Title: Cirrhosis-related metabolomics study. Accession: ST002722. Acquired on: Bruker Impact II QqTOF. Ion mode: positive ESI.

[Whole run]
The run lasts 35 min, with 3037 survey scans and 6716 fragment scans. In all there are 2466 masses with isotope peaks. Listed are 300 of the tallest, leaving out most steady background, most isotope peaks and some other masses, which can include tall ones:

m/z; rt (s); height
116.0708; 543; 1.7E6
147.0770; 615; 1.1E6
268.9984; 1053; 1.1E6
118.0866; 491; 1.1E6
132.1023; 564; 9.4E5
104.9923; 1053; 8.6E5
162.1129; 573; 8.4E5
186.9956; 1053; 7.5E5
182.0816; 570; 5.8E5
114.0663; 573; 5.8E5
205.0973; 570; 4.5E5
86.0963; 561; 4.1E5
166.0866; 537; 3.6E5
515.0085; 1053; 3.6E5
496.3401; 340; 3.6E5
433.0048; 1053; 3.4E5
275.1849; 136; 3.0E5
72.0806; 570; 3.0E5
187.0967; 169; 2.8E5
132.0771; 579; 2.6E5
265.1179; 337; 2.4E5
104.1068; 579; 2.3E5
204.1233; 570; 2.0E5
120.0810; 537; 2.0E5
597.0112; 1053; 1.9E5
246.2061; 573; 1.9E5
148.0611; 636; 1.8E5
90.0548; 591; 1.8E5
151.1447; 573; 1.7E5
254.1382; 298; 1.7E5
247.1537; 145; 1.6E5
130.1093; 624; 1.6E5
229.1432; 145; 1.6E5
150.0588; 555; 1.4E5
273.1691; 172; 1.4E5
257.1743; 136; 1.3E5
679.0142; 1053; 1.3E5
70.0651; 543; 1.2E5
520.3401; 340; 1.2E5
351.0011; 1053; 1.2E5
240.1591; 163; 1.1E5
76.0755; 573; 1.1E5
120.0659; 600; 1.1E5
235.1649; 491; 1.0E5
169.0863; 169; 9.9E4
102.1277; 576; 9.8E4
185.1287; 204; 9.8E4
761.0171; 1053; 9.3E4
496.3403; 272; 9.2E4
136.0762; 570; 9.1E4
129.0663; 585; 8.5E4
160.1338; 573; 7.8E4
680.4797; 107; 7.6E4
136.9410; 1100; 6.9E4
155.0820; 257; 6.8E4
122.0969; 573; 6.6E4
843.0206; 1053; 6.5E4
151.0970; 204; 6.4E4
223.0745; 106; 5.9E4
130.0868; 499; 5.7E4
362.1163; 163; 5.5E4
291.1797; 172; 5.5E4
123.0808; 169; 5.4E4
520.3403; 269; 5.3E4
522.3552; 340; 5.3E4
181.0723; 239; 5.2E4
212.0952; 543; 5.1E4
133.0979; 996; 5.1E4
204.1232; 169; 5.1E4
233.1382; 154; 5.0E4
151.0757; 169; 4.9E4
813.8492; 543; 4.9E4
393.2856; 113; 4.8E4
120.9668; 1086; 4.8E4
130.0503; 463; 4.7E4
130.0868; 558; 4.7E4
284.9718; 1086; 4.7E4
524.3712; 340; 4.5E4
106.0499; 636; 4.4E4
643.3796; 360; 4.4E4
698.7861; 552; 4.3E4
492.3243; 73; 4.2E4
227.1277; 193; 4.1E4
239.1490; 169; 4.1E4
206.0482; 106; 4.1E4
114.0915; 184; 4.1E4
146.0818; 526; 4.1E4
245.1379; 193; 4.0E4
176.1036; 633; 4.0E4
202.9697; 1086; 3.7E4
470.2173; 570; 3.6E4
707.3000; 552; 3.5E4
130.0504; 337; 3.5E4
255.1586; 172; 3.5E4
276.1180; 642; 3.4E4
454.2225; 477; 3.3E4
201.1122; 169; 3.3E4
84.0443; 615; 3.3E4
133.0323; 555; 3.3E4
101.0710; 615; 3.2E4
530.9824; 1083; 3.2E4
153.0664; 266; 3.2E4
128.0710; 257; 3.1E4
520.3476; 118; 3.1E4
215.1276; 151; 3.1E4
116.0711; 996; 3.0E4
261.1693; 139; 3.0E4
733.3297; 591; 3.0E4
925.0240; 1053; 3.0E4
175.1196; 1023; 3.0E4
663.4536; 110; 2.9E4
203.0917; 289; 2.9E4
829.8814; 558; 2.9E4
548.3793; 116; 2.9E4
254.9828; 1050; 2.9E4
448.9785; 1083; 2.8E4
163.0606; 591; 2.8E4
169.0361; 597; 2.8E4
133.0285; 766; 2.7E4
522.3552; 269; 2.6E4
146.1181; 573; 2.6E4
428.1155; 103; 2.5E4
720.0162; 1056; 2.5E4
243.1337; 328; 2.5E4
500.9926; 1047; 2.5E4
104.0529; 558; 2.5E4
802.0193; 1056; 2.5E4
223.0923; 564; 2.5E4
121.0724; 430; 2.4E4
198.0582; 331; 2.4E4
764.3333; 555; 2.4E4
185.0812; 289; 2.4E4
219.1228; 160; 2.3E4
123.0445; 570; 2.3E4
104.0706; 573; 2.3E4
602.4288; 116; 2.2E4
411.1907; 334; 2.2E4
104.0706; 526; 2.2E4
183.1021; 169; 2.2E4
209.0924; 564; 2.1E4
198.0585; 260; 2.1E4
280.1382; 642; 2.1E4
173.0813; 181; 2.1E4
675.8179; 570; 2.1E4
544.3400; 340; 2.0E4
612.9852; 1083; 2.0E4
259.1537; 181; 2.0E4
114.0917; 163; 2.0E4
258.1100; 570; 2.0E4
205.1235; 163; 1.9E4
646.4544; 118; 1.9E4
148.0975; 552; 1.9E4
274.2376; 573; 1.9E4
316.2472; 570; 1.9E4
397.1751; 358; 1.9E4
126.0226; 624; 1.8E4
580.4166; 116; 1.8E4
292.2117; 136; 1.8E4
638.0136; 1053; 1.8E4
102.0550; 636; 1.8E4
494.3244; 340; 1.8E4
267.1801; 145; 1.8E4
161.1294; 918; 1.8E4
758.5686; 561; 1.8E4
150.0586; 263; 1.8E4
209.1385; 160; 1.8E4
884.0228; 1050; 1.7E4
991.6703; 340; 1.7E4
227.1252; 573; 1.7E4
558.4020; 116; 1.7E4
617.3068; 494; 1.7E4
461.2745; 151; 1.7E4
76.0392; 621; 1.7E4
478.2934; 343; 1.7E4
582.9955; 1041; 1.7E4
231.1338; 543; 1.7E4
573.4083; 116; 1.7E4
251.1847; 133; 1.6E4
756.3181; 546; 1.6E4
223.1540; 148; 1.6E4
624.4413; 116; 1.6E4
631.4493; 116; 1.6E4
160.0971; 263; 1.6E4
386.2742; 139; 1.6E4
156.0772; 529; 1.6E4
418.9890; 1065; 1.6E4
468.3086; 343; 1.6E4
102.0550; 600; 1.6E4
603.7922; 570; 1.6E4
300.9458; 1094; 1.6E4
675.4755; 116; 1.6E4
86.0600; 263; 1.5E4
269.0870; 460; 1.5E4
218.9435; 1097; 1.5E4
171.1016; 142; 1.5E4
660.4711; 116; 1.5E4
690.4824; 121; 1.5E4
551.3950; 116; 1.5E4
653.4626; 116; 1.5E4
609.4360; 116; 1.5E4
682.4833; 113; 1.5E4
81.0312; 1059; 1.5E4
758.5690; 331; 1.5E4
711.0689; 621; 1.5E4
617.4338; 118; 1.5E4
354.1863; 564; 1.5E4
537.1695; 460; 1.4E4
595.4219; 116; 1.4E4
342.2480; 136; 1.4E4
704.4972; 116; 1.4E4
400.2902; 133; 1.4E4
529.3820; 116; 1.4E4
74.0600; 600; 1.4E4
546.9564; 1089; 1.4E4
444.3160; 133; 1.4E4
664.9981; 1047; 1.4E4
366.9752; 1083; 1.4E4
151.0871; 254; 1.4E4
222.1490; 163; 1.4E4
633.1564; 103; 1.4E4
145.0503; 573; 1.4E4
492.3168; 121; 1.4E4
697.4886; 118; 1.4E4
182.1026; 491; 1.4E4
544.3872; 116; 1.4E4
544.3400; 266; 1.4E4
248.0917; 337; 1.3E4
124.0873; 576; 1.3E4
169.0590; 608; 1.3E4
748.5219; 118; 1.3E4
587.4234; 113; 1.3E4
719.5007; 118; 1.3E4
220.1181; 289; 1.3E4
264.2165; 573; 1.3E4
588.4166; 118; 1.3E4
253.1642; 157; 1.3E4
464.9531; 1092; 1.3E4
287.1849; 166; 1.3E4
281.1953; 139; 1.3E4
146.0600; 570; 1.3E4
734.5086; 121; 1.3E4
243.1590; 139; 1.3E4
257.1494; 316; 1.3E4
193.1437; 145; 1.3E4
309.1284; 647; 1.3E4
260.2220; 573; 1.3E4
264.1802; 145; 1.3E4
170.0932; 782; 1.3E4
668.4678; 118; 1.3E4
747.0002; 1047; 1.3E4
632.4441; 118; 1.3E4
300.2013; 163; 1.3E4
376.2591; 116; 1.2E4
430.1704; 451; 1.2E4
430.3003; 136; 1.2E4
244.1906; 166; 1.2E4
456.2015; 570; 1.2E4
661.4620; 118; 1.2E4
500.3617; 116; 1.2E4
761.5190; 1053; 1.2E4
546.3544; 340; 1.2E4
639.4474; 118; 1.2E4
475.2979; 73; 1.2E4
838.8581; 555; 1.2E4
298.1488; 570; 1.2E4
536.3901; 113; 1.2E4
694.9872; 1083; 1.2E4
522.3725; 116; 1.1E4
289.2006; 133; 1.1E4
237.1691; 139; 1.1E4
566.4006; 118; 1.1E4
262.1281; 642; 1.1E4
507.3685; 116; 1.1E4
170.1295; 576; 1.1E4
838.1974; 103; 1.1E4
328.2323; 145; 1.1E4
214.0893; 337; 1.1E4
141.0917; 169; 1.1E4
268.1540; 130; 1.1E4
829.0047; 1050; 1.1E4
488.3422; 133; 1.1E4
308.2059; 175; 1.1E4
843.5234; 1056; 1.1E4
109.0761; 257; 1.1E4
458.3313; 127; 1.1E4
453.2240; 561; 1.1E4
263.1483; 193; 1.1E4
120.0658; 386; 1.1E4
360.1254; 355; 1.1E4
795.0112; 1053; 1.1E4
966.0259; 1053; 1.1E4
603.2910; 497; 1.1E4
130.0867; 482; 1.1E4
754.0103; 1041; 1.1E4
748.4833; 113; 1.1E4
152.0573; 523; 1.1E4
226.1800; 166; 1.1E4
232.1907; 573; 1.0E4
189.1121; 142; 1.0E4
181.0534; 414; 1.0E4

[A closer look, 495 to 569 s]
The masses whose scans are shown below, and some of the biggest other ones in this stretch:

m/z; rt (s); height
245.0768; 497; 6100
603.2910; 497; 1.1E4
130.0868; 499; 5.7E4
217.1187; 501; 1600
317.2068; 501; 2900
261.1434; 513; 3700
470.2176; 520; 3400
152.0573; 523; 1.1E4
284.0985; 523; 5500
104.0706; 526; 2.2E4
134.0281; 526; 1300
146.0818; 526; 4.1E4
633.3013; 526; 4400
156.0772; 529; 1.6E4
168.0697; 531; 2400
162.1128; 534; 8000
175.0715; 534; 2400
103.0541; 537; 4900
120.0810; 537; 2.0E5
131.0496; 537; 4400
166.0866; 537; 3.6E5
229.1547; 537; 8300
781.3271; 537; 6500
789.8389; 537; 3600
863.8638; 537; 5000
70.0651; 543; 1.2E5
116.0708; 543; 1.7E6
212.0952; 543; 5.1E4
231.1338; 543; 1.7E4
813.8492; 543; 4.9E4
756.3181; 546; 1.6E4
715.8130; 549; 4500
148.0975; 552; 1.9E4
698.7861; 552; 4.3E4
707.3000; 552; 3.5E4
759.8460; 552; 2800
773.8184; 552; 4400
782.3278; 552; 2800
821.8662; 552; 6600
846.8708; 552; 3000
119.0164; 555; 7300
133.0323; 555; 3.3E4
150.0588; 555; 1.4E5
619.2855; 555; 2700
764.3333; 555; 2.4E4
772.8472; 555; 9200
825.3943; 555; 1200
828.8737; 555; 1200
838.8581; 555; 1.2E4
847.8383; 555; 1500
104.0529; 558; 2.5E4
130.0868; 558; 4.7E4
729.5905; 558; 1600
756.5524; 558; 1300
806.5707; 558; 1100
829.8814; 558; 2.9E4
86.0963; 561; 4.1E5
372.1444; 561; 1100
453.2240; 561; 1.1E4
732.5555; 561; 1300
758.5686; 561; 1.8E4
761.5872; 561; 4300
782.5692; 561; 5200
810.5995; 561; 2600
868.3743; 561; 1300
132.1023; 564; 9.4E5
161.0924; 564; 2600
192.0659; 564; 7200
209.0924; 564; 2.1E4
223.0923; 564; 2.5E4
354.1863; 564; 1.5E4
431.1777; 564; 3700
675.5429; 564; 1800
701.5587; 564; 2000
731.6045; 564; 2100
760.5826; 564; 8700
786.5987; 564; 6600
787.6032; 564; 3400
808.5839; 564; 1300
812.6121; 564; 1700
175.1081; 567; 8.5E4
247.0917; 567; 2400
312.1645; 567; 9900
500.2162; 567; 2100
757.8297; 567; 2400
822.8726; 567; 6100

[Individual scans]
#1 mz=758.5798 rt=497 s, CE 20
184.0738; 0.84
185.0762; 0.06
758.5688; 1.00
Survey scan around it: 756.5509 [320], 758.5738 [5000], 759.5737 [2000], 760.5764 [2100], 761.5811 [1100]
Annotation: Likely formula C42H80NO8P ([M+H]+, ion C42H81NO8P+).
Annotated peaks:
  184.0738 = C5H15NO4P+
  758.5688 = C42H81NO8P+ (precursor)

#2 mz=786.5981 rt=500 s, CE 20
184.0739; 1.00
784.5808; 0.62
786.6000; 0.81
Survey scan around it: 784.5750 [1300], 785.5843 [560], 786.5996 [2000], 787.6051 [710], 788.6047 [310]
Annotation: Ion formula probably C44H85NO8P+. This scan alone may not settle the call.
Annotated peaks:
  184.0739 = C5H15NO4P+
  786.6000 = C44H85NO8P+ (precursor)

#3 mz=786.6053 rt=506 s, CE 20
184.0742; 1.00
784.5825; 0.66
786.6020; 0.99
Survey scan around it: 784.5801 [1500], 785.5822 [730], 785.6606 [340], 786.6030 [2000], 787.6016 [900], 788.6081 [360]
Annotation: Ion formula probably C44H85NO8P+. Likely class: Glycerophospholipids. This scan alone may not settle the call.

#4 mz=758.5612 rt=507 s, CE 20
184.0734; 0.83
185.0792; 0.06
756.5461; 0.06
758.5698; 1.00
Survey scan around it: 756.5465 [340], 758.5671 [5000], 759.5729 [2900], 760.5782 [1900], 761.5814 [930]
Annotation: Likely the lipid PC 34:2 (C42H80NO8P, [M+H]+). This scan alone may not settle the call.
Annotated peaks:
  184.0734 = C5H15NO4P+
  758.5698 = C42H81NO8P+ (precursor)

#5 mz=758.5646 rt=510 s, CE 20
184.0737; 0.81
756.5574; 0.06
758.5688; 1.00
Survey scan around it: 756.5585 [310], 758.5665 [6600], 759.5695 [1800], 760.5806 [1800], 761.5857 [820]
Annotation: Likely the lipid PC 34:2 (C42H80NO8P, [M+H]+). This scan alone may not settle the call.
Annotated peaks:
  184.0737 = C5H15NO4P+
  758.5688 = C42H81NO8P+ (precursor)

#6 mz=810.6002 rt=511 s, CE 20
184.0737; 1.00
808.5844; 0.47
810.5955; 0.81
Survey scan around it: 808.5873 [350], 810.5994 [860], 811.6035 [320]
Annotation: Likely the lipid PC 38:4 (C46H84NO8P, [M+H]+). This scan alone may not settle the call.
Annotated peaks:
  184.0737 = C5H15NO4P+
  810.5955 = C46H85NO8P+ (precursor)

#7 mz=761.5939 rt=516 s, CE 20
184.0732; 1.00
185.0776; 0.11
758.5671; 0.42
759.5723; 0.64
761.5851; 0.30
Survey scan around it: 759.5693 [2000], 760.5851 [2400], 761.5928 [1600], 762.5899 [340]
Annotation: Ion formula probably C42H83NO8P+. What was isolated is the M+1 isotope of that ion.

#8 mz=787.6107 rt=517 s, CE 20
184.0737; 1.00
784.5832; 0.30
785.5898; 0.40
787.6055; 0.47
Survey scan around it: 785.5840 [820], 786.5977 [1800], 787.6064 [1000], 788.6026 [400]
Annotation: Ion formula probably C44H85NO8P+. What was isolated is the M+1 isotope of that ion.

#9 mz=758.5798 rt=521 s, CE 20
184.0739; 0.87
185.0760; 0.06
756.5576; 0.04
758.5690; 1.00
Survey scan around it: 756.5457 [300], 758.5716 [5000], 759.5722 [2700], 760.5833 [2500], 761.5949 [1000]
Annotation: [M+H]+ of PC 34:2, C42H80NO8P.
Annotated peaks:
  184.0739 = C5H15NO4P+
  758.5690 = C42H81NO8P+ (precursor)

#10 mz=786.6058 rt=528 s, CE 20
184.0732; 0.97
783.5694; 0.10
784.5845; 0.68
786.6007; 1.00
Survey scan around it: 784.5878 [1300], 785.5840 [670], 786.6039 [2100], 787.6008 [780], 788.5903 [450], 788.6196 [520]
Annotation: Ion formula probably C44H85NO8P+. Likely class: Glycerophospholipids. This scan alone may not settle the call.
Annotated peaks:
  184.0732 = C5H15NO4P+
  786.6007 = C44H85NO8P+ (precursor)

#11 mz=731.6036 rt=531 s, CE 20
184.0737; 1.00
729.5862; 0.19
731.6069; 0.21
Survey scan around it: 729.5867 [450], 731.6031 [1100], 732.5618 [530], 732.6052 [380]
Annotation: The ion is C41H84N2O6P+. Likely class: Sphingolipids.
Annotated peaks:
  184.0737 = C5H15NO4P+
  731.6069 = C41H84N2O6P+ (precursor)

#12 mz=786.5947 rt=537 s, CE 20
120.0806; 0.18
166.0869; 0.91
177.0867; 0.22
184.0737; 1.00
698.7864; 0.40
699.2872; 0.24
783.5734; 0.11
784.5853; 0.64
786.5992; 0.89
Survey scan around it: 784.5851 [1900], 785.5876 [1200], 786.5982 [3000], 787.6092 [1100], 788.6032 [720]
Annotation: The ion is C44H85NO8P+. This scan alone may not settle the call.
Annotated peaks:
  120.0806 = C8H10N+
  166.0869 = C9H12NO2+
  184.0737 = C5H15NO4P+
  786.5992 = C44H85NO8P+ (precursor)

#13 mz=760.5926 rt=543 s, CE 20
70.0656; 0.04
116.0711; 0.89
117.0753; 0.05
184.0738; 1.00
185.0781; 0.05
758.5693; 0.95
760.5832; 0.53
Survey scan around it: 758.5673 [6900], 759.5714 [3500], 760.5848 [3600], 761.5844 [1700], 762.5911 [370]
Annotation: Likely the lipid PC 34:1 (C42H82NO8P, [M+H]+).
Annotated peaks:
  70.0656 = C4H8N+
  116.0711 = C5H10NO2+
  184.0738 = C5H15NO4P+
  760.5832 = C42H83NO8P+ (precursor)

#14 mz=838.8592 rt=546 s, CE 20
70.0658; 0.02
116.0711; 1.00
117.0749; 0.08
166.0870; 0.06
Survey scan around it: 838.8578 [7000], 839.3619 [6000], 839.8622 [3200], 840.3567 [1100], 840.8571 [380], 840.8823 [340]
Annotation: Reads as multiply charged ion. Another ion of the same compound would help confirm this.

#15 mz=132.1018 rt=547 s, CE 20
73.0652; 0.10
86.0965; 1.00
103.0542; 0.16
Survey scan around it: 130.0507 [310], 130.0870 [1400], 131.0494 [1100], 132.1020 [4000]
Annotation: Likely formula C6H13NO2 ([M+H]+, ion C6H14NO2+).
Possible structures for C6H13NO2 [M+H]+ (probability):
  Isoleucine, CCC(C)C(N)C(=O)O 0.27
  Leucine, CC(C)CC(N)C(=O)O 0.07
  3-aminopentan-3-yl formate, CCC(N)(CC)OC=O 0.04
  other 0.62
Annotated peaks:
  73.0652 = C4H9O+ (loss of C2H5NO)
  86.0965 = C5H12N+ (loss of CH2O2)

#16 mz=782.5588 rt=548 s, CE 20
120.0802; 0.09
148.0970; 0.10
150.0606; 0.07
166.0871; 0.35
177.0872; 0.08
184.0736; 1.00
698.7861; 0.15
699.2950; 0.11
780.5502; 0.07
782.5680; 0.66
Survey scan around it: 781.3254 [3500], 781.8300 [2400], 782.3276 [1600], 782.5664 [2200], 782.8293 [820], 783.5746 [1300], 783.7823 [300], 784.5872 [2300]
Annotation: Comes out with scan 13, and the two masses fit one molecule, C42H82NO8P, as [M+H]+ there and [M+Na]+ here. That would make the ion C42H82NNaO8P+.
Annotated peaks:
  148.0970 = C6H14NO3+
  166.0871 = C9H12NO2+
  177.0872 = C9H14NaO2+
  782.5680 = C42H82NNaO8P+ (precursor)

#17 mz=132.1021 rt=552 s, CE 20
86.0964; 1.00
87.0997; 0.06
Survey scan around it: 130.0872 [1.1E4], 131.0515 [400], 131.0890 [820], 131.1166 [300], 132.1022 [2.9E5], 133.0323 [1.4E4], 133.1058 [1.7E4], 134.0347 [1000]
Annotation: Tentatively Leucine, CC(C)CC(N)C(=O)O or a related isomer (C6H13NO2, [M+H]+).
Annotated peaks:
  86.0964 = C5H12N+ (loss of CH2O2)

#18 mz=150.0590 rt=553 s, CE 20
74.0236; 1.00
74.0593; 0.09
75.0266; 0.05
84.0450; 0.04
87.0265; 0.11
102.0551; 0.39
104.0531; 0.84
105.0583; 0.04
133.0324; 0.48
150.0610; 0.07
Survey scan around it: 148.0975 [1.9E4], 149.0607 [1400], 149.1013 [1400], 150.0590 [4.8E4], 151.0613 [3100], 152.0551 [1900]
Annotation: The ion is C5H12NO2S+.
Annotated peaks:
  74.0236 = C2H4NO2+ (loss of C3H8S)
  74.0593 = C3H8NO+ (loss of C2H4OS)
  84.0450 = C4H6NO+
  87.0265 = C4H7S+ (loss of CH5NO2)
  102.0551 = C4H8NO2+ (loss of CH4S)
  104.0531 = C4H10NS+ (loss of CH2O2)
  133.0324 = C5H9O2S+ (loss of NH3)

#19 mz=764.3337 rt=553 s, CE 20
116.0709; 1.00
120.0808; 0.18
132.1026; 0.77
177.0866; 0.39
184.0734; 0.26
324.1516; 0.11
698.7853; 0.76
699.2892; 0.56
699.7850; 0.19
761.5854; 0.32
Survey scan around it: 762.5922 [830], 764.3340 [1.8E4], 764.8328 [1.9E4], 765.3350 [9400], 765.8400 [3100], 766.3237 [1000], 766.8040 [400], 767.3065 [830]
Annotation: Reads as multiply charged ion. Another ion of the same compound would help confirm this. The spectrum may be mixed.

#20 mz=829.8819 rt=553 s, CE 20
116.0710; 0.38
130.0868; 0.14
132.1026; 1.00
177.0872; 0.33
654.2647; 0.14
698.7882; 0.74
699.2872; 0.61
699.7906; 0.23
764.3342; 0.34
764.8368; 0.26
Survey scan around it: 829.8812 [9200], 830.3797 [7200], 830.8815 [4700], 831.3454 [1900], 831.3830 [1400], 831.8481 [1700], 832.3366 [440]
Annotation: Reads as multiply charged ion. Another ion of the same compound would help confirm this.

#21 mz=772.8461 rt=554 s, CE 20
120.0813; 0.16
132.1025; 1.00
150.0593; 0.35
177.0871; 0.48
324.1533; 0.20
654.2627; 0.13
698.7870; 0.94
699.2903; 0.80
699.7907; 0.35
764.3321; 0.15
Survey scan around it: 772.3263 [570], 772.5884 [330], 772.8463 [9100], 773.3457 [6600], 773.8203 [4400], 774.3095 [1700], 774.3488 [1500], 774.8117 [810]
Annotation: Reads as multiply charged ion. Another ion of the same compound would help confirm this.

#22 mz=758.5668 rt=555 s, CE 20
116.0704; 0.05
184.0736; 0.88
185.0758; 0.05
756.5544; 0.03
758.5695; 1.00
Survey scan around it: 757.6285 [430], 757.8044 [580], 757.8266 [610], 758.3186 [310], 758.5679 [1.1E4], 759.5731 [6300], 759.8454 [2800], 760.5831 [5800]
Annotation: Ion formula probably C42H81NO8P+.
Annotated peaks:
  116.0704 = C5H10NO2+
  184.0736 = C5H15NO4P+
  758.5695 = C42H81NO8P+ (precursor)

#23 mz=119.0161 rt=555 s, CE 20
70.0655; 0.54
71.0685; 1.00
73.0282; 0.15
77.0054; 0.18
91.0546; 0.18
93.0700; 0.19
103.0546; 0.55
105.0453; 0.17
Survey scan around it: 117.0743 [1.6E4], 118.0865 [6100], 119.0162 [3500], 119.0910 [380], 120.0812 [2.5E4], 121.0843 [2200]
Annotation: Neutral losses: C2H2O to 77.0054. Fragments with one fitting formula: 73.0282 C3H5O2+. No formula scored well. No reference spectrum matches.

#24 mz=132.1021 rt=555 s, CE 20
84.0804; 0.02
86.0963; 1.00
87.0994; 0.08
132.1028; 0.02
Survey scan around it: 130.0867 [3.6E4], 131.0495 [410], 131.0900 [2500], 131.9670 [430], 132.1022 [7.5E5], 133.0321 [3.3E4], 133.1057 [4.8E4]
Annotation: Tentatively Leucine, CC(C)CC(N)C(=O)O or a related isomer (C6H13NO2, [M+H]+).
Annotated peaks:
  86.0963 = C5H12N+ (loss of CH2O2)
  132.1028 = C6H14NO2+ (precursor)

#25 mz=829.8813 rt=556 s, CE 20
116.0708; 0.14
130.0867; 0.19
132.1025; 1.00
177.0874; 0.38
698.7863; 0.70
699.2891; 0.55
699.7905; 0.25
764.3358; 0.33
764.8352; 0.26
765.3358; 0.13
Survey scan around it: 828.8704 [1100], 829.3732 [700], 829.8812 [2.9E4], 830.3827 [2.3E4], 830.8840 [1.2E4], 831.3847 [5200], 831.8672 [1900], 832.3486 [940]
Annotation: Reads as multiply charged ion. Another ion of the same compound would help confirm this.

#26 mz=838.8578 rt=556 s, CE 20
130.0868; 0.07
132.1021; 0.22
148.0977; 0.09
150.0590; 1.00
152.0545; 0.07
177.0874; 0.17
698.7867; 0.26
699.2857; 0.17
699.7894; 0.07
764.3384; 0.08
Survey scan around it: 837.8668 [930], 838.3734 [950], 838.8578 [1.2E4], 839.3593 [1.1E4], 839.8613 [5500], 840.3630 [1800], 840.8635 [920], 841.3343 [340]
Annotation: Reads as multiply charged ion. Another ion of the same compound would help confirm this. The spectrum may be mixed.

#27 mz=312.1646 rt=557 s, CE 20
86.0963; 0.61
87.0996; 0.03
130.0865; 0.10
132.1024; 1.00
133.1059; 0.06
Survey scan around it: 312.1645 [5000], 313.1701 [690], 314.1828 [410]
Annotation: Neutral losses: C6H12O6 to 132.1024. Fragments with one fitting formula: 86.0963 C5H12N+. Tentative formulas, best first: C12H26NO8+, score 0.64; C16H26NO3S+, score 0.23. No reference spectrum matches.

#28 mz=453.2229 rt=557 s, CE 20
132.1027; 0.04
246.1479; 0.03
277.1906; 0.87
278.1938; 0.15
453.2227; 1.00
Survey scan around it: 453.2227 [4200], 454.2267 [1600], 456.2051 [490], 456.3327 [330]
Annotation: Likely formula C22H32N2O8 ([M+H]+, ion C22H33N2O8+).
Possible structures for C22H32N2O8 [M+H]+ (probability):
  CNCCCC(C#N)(c1ccc(OC2OC(C(=O)O)C(O)C(O)C2O)c(OC)c1)C(C)C (in silico) 0.14
  CNCCCC(C#N)(c1ccc(OC)c(OC2OC(C(=O)O)C(O)C(O)C2O)c1)C(C)C (in silico) 0.03
  other 0.83
Annotated peaks:
  132.1027 = C6H14NO2+
  277.1906 = C16H25N2O2+
  453.2227 = C22H33N2O8+ (precursor)

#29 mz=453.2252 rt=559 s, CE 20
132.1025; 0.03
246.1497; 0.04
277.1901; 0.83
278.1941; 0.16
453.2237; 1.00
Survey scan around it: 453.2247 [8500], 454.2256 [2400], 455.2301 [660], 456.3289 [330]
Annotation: Likely formula C22H32N2O8 ([M+H]+, ion C22H33N2O8+).
Possible structures for C22H32N2O8 [M+H]+ (probability):
  CNCCCC(C#N)(c1ccc(OC2OC(C(=O)O)C(O)C(O)C2O)c(OC)c1)C(C)C (in silico) 0.14
  CNCCCC(C#N)(c1ccc(OC)c(OC2OC(C(=O)O)C(O)C(O)C2O)c1)C(C)C (in silico) 0.03
  other 0.83
Annotated peaks:
  246.1497 = C15H20NO2+
  277.1901 = C16H25N2O2+
  453.2237 = C22H33N2O8+ (precursor)

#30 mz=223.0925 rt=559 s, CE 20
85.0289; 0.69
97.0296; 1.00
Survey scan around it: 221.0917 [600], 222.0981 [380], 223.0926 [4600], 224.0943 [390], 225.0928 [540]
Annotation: Tentatively NC(=O)NC1OC(CO)C(O)C(O)C1O (C7H14N2O6, [M+H]+). This scan alone may not settle the call.
Possible structures for C7H14N2O6 [M+H]+ (probability):
  NC(=O)NC1OC(CO)C(O)C(O)C1O 0.60
  other 0.40
Annotated peaks:
  85.0289 = C4H5O2+
  97.0296 = C5H5O2+

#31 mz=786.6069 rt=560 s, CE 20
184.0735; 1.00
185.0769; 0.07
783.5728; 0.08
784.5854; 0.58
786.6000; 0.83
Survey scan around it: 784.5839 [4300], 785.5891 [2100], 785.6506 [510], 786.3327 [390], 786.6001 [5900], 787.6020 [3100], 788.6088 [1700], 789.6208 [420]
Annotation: Ion formula probably C44H85NO8P+. This scan alone may not settle the call.
Annotated peaks:
  184.0735 = C5H15NO4P+
  786.6000 = C44H85NO8P+ (precursor)

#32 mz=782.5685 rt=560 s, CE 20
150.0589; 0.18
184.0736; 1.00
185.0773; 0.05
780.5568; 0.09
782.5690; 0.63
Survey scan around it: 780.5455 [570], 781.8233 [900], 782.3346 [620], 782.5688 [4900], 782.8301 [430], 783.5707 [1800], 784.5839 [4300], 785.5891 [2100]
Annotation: This mass peaks at the same time as that of scan 13, and together they fit one molecule, C42H82NO8P, as [M+H]+ there and [M+Na]+ here. Going by this scan only: Likely formula C44H80NO8P ([M+H]+, ion C44H81NO8P+). Likely class: Glycerophospholipids.
Annotated peaks:
  184.0736 = C5H15NO4P+
  782.5690 = C44H81NO8P+ (precursor)

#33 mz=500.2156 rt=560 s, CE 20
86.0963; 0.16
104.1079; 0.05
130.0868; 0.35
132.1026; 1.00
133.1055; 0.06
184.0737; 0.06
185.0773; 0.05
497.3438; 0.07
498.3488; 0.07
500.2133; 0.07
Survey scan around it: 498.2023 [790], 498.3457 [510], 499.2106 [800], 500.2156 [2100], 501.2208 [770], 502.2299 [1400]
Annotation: Fragments with one fitting formula: 104.1079 C5H14NO+, 86.0963 C5H12N+. No formula scored well. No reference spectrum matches.

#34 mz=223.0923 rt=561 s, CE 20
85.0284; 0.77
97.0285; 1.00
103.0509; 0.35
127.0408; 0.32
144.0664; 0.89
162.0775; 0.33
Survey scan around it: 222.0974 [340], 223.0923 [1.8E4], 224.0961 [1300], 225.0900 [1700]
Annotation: Likely formula C7H14N2O6 ([M+H]+, ion C7H15N2O6+). Likely class: Organooxygen compounds.
Possible structures for C7H14N2O6 [M+H]+ (probability):
  NC(=O)NC1OC(CO)C(O)C(O)C1O 0.39
  other 0.61
Annotated peaks:
  85.0284 = C4H5O2+
  97.0285 = C5H5O2+
  103.0509 = C3H7N2O2+
  127.0408 = C6H7O3+
  144.0664 = C6H10NO3+ (loss of CH5NO3)
  162.0775 = C6H12NO4+ (loss of CH3NO2)

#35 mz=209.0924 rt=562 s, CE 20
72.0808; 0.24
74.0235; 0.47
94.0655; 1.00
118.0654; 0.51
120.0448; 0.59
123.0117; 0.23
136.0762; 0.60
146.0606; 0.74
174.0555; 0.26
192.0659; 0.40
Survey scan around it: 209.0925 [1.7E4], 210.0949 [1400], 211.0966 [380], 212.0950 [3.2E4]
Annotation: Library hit: Kynurenine; C10H12N2O3; [M+H]+; Nc1ccccc1C(=O)CC(N)C(=O)O. No standard was run, so an isomer is possible.
Annotated peaks:
  74.0235 = C2H4NO2+
  94.0655 = C6H8N+ (piece *c1ccccc1N)
  118.0654 = C8H8N+ (loss of C2H5NO3)
  120.0448 = C7H6NO+ (piece *C(=O)c1ccccc1N)
  136.0762 = C8H10NO+ (piece *CC(=O)c1ccccc1N)
  146.0606 = C9H8NO+ (loss of CH5NO2)
  174.0555 = C10H8NO2+ (loss of H2O + NH3)
  192.0659 = C10H10NO3+ (loss of NH3)

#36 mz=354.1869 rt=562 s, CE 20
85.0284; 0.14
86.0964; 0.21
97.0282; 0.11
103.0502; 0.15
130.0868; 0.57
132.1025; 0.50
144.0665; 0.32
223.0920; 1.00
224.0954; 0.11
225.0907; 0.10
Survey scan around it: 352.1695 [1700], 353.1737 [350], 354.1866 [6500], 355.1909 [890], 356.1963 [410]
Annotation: Fragments with one fitting formula: 86.0964 C5H12N+. Tentative formulas, best first: C13H28N3O8+, score 0.21. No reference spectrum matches.

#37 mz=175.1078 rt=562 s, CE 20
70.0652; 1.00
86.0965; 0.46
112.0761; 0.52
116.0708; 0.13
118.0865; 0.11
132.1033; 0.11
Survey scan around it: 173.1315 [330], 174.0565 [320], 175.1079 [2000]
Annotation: Likely formula C7H14N2O3 ([M+H]+, ion C7H15N2O3+). Likely class: Carboxylic acids and derivatives.
Annotated peaks:
  70.0652 = C4H8N+
  86.0965 = C5H12N+ (loss of C2H3NO3)
  112.0761 = C6H10NO+ (loss of CH5NO2)
  116.0708 = C5H10NO2+ (loss of C2H5NO)
  118.0865 = C5H12NO2+ (loss of C2H3NO)
  132.1033 = C6H14NO2+ (loss of HNCO)

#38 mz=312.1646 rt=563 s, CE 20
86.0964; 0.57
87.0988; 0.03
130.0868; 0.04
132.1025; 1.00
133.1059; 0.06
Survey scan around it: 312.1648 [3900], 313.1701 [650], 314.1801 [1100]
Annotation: Neutral losses: C6H12O6 to 132.1025. Fragments with one fitting formula: 86.0964 C5H12N+. Tentative formulas, best first: C12H26NO8+, score 0.49; C16H26NO3S+, score 0.27. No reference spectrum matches.

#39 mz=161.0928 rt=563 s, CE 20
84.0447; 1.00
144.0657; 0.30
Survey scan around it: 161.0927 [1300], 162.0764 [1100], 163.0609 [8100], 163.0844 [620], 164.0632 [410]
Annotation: Tentatively Methyl 2,5-diamino-5-oxopentanoate, COC(=O)C(N)CCC(N)=O (C6H12N2O3, [M+H]+).
Possible structures for C6H12N2O3 [M+H]+ (probability):
  Methyl 2,5-diamino-5-oxopentanoate, COC(=O)C(N)CCC(N)=O 0.63
  other 0.37
Annotated peaks:
  84.0447 = C4H6NO+ (loss of C2H7NO2)
  144.0657 = C6H10NO3+ (loss of NH3)

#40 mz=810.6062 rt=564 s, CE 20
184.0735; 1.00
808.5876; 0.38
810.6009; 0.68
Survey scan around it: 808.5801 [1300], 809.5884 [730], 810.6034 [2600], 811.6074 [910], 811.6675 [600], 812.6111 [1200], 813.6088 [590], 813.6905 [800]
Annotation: Ion formula probably C46H85NO8P+.
Annotated peaks:
  184.0735 = C5H15NO4P+
  810.6009 = C46H85NO8P+ (precursor)

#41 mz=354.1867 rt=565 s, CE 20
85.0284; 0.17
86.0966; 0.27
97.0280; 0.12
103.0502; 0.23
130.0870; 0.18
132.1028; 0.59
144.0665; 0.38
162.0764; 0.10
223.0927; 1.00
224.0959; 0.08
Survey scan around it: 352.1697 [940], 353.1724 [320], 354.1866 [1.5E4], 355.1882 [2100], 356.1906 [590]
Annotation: Fragments with one fitting formula: 86.0966 C5H12N+. Tentative formulas, best first: C13H28N3O8+, score 0.12. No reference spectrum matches.

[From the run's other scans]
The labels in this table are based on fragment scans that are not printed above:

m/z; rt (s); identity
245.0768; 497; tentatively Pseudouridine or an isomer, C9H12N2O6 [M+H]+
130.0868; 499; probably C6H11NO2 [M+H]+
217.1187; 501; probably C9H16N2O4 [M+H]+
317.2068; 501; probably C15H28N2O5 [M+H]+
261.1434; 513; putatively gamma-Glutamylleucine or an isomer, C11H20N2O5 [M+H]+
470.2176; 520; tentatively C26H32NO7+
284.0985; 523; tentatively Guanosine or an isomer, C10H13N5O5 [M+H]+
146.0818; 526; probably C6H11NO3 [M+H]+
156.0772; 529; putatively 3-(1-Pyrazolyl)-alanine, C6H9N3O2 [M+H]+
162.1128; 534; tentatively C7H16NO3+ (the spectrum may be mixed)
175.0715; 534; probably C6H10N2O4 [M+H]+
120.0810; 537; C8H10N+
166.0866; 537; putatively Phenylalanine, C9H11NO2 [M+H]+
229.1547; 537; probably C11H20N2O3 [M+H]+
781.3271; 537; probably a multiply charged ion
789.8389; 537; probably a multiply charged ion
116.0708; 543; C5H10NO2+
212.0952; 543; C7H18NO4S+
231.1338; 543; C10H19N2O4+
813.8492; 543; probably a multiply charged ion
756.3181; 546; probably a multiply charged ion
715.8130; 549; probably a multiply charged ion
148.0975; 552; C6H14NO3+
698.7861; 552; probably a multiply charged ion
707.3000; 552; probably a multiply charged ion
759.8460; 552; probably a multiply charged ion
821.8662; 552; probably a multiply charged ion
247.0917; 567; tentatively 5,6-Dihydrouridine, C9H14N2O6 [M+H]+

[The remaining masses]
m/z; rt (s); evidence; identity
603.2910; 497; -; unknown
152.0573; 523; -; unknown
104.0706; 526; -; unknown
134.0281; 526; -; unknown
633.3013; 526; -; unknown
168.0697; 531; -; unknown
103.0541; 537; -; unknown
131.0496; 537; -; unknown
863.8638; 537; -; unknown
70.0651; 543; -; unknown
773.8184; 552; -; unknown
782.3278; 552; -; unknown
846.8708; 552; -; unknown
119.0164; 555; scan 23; unknown
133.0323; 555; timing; probably an in-source fragment of the molecule that gives 150.0588 (C5H12NO2S+)
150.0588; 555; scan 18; C5H12NO2S+
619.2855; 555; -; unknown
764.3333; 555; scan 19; probably a multiply charged ion
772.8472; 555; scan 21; probably a multiply charged ion
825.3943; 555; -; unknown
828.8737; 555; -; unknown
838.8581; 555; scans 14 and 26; probably a multiply charged ion
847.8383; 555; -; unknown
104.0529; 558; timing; probably an in-source fragment of the molecule that gives 150.0588 (C5H12NO2S+)
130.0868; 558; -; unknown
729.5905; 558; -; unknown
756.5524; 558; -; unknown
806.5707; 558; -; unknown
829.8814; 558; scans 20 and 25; probably a multiply charged ion
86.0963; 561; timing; probably an in-source fragment of the molecule that gives 132.1023 (tentatively Leucine or an isomer)
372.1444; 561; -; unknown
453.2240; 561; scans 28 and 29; probably C22H32N2O8 [M+H]+
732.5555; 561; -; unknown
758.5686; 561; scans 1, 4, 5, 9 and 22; likely PC 34:2, C42H80NO8P [M+H]+
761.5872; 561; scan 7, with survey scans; probably an isotope peak of 760.5826
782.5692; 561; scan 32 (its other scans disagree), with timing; probably C44H80NO8P [M+H]+, though it may just be [M+Na]+ of the molecule that gives 760.5826 (likely PC 34:1)
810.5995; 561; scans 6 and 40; likely PC 38:4, C46H84NO8P [M+H]+
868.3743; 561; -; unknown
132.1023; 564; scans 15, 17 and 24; tentatively Leucine or an isomer, C6H13NO2 [M+H]+
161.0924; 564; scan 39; tentatively Methyl 2,5-diamino-5-oxopentanoate, C6H12N2O3 [M+H]+
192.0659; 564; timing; probably [M+H-NH3]+ of the molecule that gives 209.0924 (putatively Kynurenine)
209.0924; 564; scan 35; putatively Kynurenine, C10H12N2O3 [M+H]+
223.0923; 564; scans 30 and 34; tentatively NC(=O)NC1OC(CO)C(O)C(O)C1O, C7H14N2O6 [M+H]+
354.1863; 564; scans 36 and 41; unknown
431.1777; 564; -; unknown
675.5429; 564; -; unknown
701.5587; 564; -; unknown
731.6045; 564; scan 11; C41H84N2O6P+
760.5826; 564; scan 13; likely PC 34:1, C42H82NO8P [M+H]+
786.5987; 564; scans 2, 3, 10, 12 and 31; tentatively C44H85NO8P+
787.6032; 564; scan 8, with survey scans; probably an isotope peak of 786.5987
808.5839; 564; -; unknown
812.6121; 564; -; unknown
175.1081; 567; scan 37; probably C7H14N2O3 [M+H]+
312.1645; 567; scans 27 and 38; unknown
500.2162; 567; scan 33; unknown
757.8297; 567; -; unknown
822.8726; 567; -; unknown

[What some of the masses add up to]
- At 564 s, 2 masses probably come from one molecule, putatively Kynurenine (C10H12N2O3): 209.0924 [M+H]+ and 192.0659 [M+H-NH3]+.
- At 564 s, 2 masses probably come from one molecule, tentatively Leucine or an isomer (C6H13NO2): 132.1023 [M+H]+ and 86.0963 fragment.